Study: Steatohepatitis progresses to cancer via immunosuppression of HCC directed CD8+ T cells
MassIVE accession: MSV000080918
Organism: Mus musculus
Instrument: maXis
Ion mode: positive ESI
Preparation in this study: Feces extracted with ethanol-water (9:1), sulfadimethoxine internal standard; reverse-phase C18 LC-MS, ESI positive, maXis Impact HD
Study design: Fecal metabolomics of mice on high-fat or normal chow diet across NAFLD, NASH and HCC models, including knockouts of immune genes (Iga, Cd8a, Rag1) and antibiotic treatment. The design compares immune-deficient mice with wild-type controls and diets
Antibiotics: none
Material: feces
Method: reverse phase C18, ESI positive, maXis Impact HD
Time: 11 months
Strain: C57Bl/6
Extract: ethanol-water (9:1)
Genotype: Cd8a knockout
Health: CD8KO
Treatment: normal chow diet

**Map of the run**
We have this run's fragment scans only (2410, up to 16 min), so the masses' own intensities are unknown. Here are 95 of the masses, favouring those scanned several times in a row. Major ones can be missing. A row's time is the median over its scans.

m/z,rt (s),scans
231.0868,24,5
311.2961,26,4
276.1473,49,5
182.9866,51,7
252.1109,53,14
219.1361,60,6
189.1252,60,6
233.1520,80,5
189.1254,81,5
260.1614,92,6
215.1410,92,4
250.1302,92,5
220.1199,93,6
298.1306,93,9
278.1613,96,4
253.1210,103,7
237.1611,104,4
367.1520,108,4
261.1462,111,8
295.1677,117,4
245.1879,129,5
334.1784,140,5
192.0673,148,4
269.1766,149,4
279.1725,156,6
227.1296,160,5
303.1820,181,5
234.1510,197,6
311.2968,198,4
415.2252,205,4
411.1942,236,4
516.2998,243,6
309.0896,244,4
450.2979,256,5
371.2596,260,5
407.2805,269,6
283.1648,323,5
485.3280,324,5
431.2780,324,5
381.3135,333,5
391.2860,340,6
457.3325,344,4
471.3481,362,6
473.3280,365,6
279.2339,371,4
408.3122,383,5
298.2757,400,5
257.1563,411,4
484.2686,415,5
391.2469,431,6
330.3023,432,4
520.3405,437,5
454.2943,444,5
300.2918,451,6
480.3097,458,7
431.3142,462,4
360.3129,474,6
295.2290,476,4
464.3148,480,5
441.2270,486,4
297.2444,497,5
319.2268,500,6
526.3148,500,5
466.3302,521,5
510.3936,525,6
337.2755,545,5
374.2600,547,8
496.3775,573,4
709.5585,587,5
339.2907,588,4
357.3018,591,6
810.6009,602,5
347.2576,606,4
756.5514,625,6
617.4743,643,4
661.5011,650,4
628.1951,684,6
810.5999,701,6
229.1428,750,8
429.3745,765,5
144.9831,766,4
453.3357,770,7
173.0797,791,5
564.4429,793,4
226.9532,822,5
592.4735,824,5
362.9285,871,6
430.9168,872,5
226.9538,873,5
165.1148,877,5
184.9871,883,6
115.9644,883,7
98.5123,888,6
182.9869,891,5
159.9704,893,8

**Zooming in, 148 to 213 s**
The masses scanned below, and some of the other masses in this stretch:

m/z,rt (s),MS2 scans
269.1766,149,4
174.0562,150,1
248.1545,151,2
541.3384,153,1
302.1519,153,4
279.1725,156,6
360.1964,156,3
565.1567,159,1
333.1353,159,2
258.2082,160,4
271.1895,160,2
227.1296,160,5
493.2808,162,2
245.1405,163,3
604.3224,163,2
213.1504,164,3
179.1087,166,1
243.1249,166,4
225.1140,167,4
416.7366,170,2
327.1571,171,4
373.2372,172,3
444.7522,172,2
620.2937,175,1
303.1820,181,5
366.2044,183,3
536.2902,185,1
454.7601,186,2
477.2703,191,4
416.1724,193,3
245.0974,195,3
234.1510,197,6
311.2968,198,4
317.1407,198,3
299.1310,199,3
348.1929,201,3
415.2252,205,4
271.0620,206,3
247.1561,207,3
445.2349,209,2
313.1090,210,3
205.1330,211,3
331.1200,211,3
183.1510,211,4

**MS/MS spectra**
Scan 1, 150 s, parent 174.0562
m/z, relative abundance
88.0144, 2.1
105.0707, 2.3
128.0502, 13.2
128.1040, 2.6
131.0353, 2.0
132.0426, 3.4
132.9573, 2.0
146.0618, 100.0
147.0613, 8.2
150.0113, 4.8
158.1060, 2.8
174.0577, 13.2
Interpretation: The ion is C10H8NO2+.
Peak formulas, by exact mass: 146.0618 C9H8NO+ | 128.0502 C9H6N+
Structure candidates, most likely first: N-Phenylmaleimide, O=C1C=CC(=O)N1c1ccccc1 as [M+H]+: 0.09 | (2-oxo-2,3-dihydro-1H-indol-3-yl)acetic acid, O=C(O)CC1C(O)=Nc2ccccc21 as [M+H-H2O]+: 0.06 | other: 0.85

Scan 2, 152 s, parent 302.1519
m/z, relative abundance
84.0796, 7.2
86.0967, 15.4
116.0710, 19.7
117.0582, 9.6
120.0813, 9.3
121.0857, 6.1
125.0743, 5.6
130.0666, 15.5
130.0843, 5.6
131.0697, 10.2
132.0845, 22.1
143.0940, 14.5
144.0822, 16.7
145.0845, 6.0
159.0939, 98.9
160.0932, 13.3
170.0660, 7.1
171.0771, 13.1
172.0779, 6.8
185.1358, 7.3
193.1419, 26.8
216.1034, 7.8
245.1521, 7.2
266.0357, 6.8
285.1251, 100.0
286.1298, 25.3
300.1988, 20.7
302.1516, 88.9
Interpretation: [M+H]+ of C16H19N3O3: trp-pro, NC(Cc1c[nH]c2ccccc12)C(=O)N1CCCC1C(=O)O, or an isomer much like it. Class: Carboxylic acids and derivatives.
Peak formulas, by exact mass: 302.1516 precursor | 285.1251 C16H17N2O3+ | 216.1034 C13H14NO2+ | 172.0779 C11H10NO+ | 171.0771 C7H11N2O3+ | 159.0939 C10H11N2+ | 144.0822 C10H10N+ | 131.0697 C6H11O3+ | 130.0666 C9H8N+ | 121.0857 C5H13O3+ | 120.0813 C8H10N+ | 116.0710 C5H10NO2+ | 86.0967 C5H12N+ | 84.0796 C5H10N+

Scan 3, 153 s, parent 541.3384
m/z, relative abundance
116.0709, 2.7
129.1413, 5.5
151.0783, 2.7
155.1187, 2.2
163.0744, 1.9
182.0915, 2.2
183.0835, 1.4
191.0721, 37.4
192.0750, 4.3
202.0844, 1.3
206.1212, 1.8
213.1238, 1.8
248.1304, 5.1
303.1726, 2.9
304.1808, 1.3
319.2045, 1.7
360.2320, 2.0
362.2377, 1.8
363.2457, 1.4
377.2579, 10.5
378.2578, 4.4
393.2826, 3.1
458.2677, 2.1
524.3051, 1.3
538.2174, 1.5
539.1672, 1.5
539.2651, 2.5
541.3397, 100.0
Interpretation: C30H45N4O5+; most likely C30H44N4O5 as [M+H]+. No structure assigned.
Peak formulas, by exact mass: 541.3397 precursor | 393.2826 C27H37O2+ | 378.2578 C24H32N3O+ | 248.1304 C14H18NO3+ | 213.1238 C10H17N2O3+ | 191.0721 C11H11O3+ | 182.0915 C8H12N3O2+ | 155.1187 C8H15N2O+ | 116.0709 C5H10NO2+

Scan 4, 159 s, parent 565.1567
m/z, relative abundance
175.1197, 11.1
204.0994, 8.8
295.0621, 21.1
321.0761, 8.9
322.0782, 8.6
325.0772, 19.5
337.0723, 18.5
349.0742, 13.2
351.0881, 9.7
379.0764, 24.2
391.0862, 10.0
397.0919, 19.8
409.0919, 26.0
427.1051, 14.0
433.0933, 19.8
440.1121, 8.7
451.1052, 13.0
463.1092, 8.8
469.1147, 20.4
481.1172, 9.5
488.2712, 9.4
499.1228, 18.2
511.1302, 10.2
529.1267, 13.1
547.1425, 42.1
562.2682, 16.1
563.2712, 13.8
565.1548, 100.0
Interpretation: [M+H]+ of C26H28O14: Schaftoside, O=c1cc(-c2ccc(O)cc2)oc2c(C3OCC(O)C(O)C3O)c(O)c(C3OC(CO)C(O)C(O)C3O)c(O)c12, or an isomer much like it.
Peak formulas, by exact mass: 565.1548 precursor | 547.1425 C26H27O13+ | 511.1302 C26H23O11+ | 499.1228 C25H23O11+ | 481.1172 C25H21O10+ | 469.1147 C24H21O10+ | 433.0933 C24H17O8+ | 397.0919 C21H17O8+ | 391.0862 C15H19O12+ | 351.0881 C20H15O6+ | 349.0742 C13H17O11+ | 337.0723 C19H13O6+ | 325.0772 C11H17O11+ | 321.0761 C19H13O5+ | 295.0621 C17H11O5+
Structure candidates for C26H28O14 [M+H]+, most likely first: Schaftoside, O=c1cc(-c2ccc(O)cc2)oc2c(C3OCC(O)C(O)C3O)c(O)c(C3OC(CO)C(O)C(O)C3O)c(O)c12: 0.46 | Isoschaftoside, O=c1cc(-c2ccc(O)cc2)oc2c(C3OC(CO)C(O)C(O)C3O)c(O)c(C3OCC(O)C(O)C3O)c(O)c12: 0.20 | Apigenin 6-C-glucoside 8-C-arabinoside, O=c1cc(-c2ccc(O)cc2)oc2c(C3OC(CO)C(O)C3O)c(O)c(C3OC(CO)C(O)C(O)C3O)c(O)c12: 0.15 | O=c1cc(-c2ccc(O)cc2)oc2c(C3OC(CO)C(O)C(O)C3O)c(O)c(C3OC(CO)C(O)C3O)c(O)c12: 0.05 | O=c1c(C2OCC(O)C(O)C2O)c(-c2ccc(O)cc2)oc2c(C3OC(CO)C(O)C(O)C3O)c(O)cc(O)c12: 0.03 | other: 0.11

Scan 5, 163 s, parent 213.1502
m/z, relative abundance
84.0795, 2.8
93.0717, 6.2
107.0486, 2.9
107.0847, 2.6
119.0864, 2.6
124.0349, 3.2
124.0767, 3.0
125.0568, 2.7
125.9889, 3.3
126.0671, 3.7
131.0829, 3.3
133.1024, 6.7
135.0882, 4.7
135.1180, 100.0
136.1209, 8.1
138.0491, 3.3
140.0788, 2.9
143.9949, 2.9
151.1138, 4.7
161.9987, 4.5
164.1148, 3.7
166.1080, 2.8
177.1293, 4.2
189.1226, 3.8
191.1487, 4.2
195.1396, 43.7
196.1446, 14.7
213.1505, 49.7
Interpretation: C12H21O3+; most likely C12H20O3 as [M+H]+. No structure assigned.
Peak formulas, by exact mass: 213.1505 precursor | 195.1396 C12H19O2+ | 177.1293 C12H17O+ | 151.1138 C10H15O+ | 135.1180 C10H15+ | 133.1024 C10H13+ | 93.0717 C7H9+
Structure candidates for C12H20O3 [M+H]+, most likely first: cucurbic acid, CCC=CCC1C(O)CCC1CC(=O)O: 0.26 | other: 0.74

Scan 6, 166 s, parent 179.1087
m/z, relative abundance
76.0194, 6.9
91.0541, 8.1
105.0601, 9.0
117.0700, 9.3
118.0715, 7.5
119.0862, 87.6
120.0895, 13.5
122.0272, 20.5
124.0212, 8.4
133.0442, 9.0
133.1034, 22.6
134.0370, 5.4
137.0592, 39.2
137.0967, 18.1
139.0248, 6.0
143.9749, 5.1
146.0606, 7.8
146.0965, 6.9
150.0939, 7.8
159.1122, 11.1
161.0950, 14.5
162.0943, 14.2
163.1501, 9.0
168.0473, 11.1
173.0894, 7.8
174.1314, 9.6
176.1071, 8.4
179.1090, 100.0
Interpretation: C11H15O2+; most likely C11H14O2 as [M+H]+. No structure assigned.
Peak formulas, by exact mass: 179.1090 precursor | 161.0950 C11H13O+ | 137.0967 C9H13O+ | 137.0592 C8H9O2+ | 133.1034 C10H13+ | 119.0862 C9H11+ | 117.0700 C9H9+ | 91.0541 C7H7+

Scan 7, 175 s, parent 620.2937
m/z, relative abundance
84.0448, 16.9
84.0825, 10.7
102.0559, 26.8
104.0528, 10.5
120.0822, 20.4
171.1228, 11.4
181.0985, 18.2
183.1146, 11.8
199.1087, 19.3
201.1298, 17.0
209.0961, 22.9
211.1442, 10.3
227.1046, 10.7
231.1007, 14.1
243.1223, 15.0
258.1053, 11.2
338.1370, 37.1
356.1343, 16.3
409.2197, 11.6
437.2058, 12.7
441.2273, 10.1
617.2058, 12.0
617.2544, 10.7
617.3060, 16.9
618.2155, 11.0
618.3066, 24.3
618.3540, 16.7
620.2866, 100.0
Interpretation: Fragments with one fitting formula: 102.0559 C4H8NO2+, 84.0825 C5H10N+.

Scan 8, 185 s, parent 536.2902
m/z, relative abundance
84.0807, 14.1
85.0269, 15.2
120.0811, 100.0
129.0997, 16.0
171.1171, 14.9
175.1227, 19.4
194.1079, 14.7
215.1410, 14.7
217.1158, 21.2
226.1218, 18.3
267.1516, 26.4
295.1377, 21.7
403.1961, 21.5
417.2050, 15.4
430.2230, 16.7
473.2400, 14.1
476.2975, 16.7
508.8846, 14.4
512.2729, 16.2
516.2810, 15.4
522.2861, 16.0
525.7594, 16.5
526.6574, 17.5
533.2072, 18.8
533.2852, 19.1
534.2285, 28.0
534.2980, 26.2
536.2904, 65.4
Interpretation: Mass differences fit HF to 516.2810. Fragments with one fitting formula: 84.0807 C5H10N+.

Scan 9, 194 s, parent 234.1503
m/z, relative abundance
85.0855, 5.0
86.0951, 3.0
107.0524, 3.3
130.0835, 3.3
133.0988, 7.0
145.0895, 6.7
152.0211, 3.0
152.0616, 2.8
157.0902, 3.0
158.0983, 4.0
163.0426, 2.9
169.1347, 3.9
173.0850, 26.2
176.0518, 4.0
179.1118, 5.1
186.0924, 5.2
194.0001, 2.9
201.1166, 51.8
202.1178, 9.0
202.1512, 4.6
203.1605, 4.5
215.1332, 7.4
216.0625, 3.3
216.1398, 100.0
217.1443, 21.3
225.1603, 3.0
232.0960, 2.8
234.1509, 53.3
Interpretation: The ion is C14H20NO2+. Class: Indoles and derivatives.
Peak formulas, by exact mass: 234.1509 precursor | 216.1398 C14H18NO+ | 186.0924 C12H12NO+

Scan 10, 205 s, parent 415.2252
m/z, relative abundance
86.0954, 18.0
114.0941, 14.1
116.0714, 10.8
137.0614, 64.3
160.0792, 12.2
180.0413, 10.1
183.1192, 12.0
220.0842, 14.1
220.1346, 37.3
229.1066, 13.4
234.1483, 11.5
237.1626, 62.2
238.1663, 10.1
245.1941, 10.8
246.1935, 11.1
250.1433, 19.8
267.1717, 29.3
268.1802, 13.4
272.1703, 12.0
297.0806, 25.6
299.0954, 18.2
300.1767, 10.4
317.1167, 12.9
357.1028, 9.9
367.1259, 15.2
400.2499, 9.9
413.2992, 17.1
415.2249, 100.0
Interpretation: C23H31N2O5+; most likely C23H30N2O5 as [M+H]+. No structure assigned. Class: Phenols. A better scan would help confirm this.
Peak formulas, by exact mass: 415.2249 precursor | 317.1167 C16H17N2O5+ | 300.1767 C22H22N+ | 299.0954 C17H15O5+ | 267.1717 C14H23N2O3+ | 250.1433 C14H20NO3+ | 234.1483 C14H20NO2+ | 229.1066 C11H17O5+ | 220.1346 C13H18NO2+ | 183.1192 C14H15+ | 137.0614 C8H9O2+ | 116.0714 C5H10NO2+ | 86.0954 C5H12N+
Structure candidates for C23H30N2O5 [M+H]+, most likely first: COc1cc(CCC(=O)NCCCCNC(=O)CCc2ccc(O)cc2)ccc1O (in silico): 0.18 | other: 0.82

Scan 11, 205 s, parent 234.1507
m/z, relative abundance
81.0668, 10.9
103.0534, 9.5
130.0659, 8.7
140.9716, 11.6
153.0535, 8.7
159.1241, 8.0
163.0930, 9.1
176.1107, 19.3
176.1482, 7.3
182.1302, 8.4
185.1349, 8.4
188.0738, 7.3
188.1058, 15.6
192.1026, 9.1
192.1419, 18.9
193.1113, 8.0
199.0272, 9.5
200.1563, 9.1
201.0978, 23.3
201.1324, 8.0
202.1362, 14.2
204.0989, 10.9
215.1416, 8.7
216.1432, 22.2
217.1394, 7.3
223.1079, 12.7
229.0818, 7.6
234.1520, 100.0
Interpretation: The ion is C14H20NO2+. A better scan would help confirm this.

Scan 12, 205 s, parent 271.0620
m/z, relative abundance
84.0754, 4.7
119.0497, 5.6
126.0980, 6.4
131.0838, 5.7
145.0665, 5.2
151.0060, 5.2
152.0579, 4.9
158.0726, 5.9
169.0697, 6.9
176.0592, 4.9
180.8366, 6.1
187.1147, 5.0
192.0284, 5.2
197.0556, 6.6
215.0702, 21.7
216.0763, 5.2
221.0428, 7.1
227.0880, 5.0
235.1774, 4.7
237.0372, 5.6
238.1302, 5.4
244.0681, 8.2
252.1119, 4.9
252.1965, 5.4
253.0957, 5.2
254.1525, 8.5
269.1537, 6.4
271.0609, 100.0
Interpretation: Tentative composition C15H11O5+.

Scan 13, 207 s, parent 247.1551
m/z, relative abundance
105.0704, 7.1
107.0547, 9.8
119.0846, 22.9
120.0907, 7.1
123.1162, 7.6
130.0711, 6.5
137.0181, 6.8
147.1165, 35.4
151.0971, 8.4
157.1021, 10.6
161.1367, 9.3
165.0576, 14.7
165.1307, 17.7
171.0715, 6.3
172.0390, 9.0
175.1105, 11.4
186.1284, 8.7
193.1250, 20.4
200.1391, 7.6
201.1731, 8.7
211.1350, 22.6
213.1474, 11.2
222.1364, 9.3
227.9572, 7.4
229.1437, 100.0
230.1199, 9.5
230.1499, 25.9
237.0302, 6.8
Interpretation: Tentative composition C12H23O5+.
Peak formulas, by exact mass: 229.1437 C12H21O4+ | 211.1350 C12H19O3+ | 193.1250 C12H17O2+ | 175.1105 C12H15O+ | 157.1021 C12H13+ | 151.0971 C6H15O4+ | 147.1165 C11H15+ | 123.1162 C9H15+ | 119.0846 C9H11+ | 105.0704 C8H9+

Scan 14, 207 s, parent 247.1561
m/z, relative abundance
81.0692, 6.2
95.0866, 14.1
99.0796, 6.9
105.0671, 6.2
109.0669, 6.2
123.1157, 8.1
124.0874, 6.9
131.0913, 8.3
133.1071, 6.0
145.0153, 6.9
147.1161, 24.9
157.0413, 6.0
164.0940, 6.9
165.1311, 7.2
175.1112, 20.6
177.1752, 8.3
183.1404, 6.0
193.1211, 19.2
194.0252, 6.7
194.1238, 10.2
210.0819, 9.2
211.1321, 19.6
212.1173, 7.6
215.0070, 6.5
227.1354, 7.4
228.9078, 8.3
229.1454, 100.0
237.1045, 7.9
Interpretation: Tentative composition C12H23O5+. A better scan would help confirm this.
Peak formulas, by exact mass: 229.1454 C12H21O4+ | 211.1321 C12H19O3+ | 193.1211 C12H17O2+ | 183.1404 C11H19O2+ | 175.1112 C12H15O+ | 147.1161 C11H15+ | 123.1157 C9H15+ | 109.0669 C7H9O+ | 99.0796 C6H11O+ | 95.0866 C7H11+ | 81.0692 C6H9+

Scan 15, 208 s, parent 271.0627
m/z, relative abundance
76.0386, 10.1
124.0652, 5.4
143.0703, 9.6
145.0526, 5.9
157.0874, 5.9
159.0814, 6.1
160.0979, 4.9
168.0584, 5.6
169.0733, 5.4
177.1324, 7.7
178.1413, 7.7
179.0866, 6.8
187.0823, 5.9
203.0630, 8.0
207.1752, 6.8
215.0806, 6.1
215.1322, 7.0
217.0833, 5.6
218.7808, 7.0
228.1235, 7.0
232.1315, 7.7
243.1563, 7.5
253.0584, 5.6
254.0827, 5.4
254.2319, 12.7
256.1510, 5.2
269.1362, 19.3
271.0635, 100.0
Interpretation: Tentative composition C15H11O5+. A better scan would help confirm this.

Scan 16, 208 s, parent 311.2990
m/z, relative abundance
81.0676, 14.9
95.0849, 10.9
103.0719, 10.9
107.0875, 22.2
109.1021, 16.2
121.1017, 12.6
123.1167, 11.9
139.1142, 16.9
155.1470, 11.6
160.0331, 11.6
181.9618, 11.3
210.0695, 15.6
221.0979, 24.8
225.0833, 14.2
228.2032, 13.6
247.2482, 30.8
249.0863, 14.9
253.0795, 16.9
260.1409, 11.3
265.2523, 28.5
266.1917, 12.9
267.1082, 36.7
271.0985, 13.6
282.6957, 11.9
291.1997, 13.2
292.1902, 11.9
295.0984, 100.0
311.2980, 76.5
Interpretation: Tentative composition C20H39O2+. A better scan would help confirm this. Much of the strong signal is not assigned to this ion.

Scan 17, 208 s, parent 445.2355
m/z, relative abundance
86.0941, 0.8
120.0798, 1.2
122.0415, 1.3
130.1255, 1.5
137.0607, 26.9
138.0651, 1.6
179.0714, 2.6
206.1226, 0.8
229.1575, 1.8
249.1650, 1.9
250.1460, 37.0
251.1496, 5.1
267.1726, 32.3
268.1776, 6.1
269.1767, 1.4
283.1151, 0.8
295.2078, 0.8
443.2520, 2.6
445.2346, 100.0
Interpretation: [M+H]+ of C24H32N2O6; best candidate, uncertain: JBIR-94, COc1cc(CCC(=O)NCCCCNC(=O)CCc2ccc(O)c(OC)c2)ccc1O. Class: Phenols.
Peak formulas, by exact mass: 445.2346 precursor | 250.1460 C14H20NO3+ | 249.1650 C19H21+ | 179.0714 C10H11O3+ | 137.0607 C8H9O2+
Structure candidates for C24H32N2O6 [M+H]+, most likely first: JBIR-94, COc1cc(CCC(=O)NCCCCNC(=O)CCc2ccc(O)c(OC)c2)ccc1O: 0.66 | other: 0.34

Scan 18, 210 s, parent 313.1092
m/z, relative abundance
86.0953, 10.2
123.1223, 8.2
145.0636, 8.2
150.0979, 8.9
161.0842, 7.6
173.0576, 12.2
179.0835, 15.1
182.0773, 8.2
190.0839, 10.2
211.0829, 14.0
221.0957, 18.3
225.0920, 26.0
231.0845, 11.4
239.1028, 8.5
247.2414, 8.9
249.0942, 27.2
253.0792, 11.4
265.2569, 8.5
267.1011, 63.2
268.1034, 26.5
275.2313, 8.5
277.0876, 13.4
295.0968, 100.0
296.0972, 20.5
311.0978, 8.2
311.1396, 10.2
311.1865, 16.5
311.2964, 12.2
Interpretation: Mass differences fit H2O to 295.0968, 2 H2O to 277.0876, CH2O2 + H2O to 249.0942. Fragments with one fitting formula: 86.0953 C5H12N+.

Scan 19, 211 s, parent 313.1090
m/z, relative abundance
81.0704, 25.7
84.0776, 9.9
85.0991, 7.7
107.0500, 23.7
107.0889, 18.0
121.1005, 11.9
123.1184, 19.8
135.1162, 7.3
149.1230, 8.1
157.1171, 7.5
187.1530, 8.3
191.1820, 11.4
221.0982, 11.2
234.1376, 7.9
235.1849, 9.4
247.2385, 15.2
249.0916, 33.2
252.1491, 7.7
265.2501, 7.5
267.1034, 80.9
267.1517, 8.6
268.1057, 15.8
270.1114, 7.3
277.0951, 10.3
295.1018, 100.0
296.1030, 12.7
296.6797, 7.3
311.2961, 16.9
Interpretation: C18H17O5+; most likely C18H16O5 as [M+H]+. No structure assigned.

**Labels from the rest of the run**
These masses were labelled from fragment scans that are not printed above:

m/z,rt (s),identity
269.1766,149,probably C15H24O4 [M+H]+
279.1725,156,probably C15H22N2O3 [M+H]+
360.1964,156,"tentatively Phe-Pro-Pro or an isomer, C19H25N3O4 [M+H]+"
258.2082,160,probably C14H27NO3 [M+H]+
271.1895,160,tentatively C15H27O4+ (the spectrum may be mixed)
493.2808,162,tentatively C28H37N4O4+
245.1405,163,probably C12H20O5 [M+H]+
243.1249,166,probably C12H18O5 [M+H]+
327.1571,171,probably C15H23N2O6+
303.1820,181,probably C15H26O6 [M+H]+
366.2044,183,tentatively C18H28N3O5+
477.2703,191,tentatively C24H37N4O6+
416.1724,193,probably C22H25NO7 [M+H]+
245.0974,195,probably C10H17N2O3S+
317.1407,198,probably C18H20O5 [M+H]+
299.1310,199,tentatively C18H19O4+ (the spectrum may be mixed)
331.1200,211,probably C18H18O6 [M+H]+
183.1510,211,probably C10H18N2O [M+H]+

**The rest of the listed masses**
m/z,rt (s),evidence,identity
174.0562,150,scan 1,C10H8NO2+
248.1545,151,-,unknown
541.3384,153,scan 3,probably C30H44N4O5 [M+H]+
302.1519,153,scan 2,"trp-pro or an isomer, C16H19N3O3 [M+H]+"
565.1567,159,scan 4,"Schaftoside or an isomer, C26H28O14 [M+H]+"
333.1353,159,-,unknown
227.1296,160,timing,probably [M+H-H2O]+ of the molecule that gives 245.1405 (C12H20O5)
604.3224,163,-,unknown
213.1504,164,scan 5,probably C12H20O3 [M+H]+
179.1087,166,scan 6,probably C11H14O2 [M+H]+
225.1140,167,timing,probably [M+H-H2O]+ of the molecule that gives 243.1249 (C12H18O5)
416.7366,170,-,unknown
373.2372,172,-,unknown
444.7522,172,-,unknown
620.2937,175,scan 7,unknown
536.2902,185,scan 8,unknown
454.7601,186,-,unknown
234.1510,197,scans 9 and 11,C14H20NO2+
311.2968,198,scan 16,tentatively C20H39O2+ (the spectrum may be mixed)
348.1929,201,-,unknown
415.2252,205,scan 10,probably C23H30N2O5 [M+H]+
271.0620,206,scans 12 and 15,tentatively C15H11O5+
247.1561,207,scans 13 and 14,tentatively C12H23O5+
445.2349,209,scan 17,"tentatively JBIR-94, C24H32N2O6 [M+H]+"
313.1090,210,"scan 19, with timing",probably [M+H-H2O]+ of the molecule that gives 331.1200 (C18H18O6)
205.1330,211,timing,probably [M+Na]+ of the molecule that gives 183.1510 (C10H18N2O)

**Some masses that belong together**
- At 163 s, 2 masses probably come from one molecule, C12H20O5: 245.1405 [M+H]+ and 227.1296 [M+H-H2O]+.
- At 166 s, 2 masses probably come from one molecule, C12H18O5: 243.1249 [M+H]+ and 225.1140 [M+H-H2O]+.
- At 211 s, 2 masses probably come from one molecule, C18H18O6: 331.1200 [M+H]+ and 313.1090 [M+H-H2O]+.
- At 211 s, 2 masses probably come from one molecule, C10H18N2O: 183.1510 [M+H]+ and 205.1330 [M+Na]+.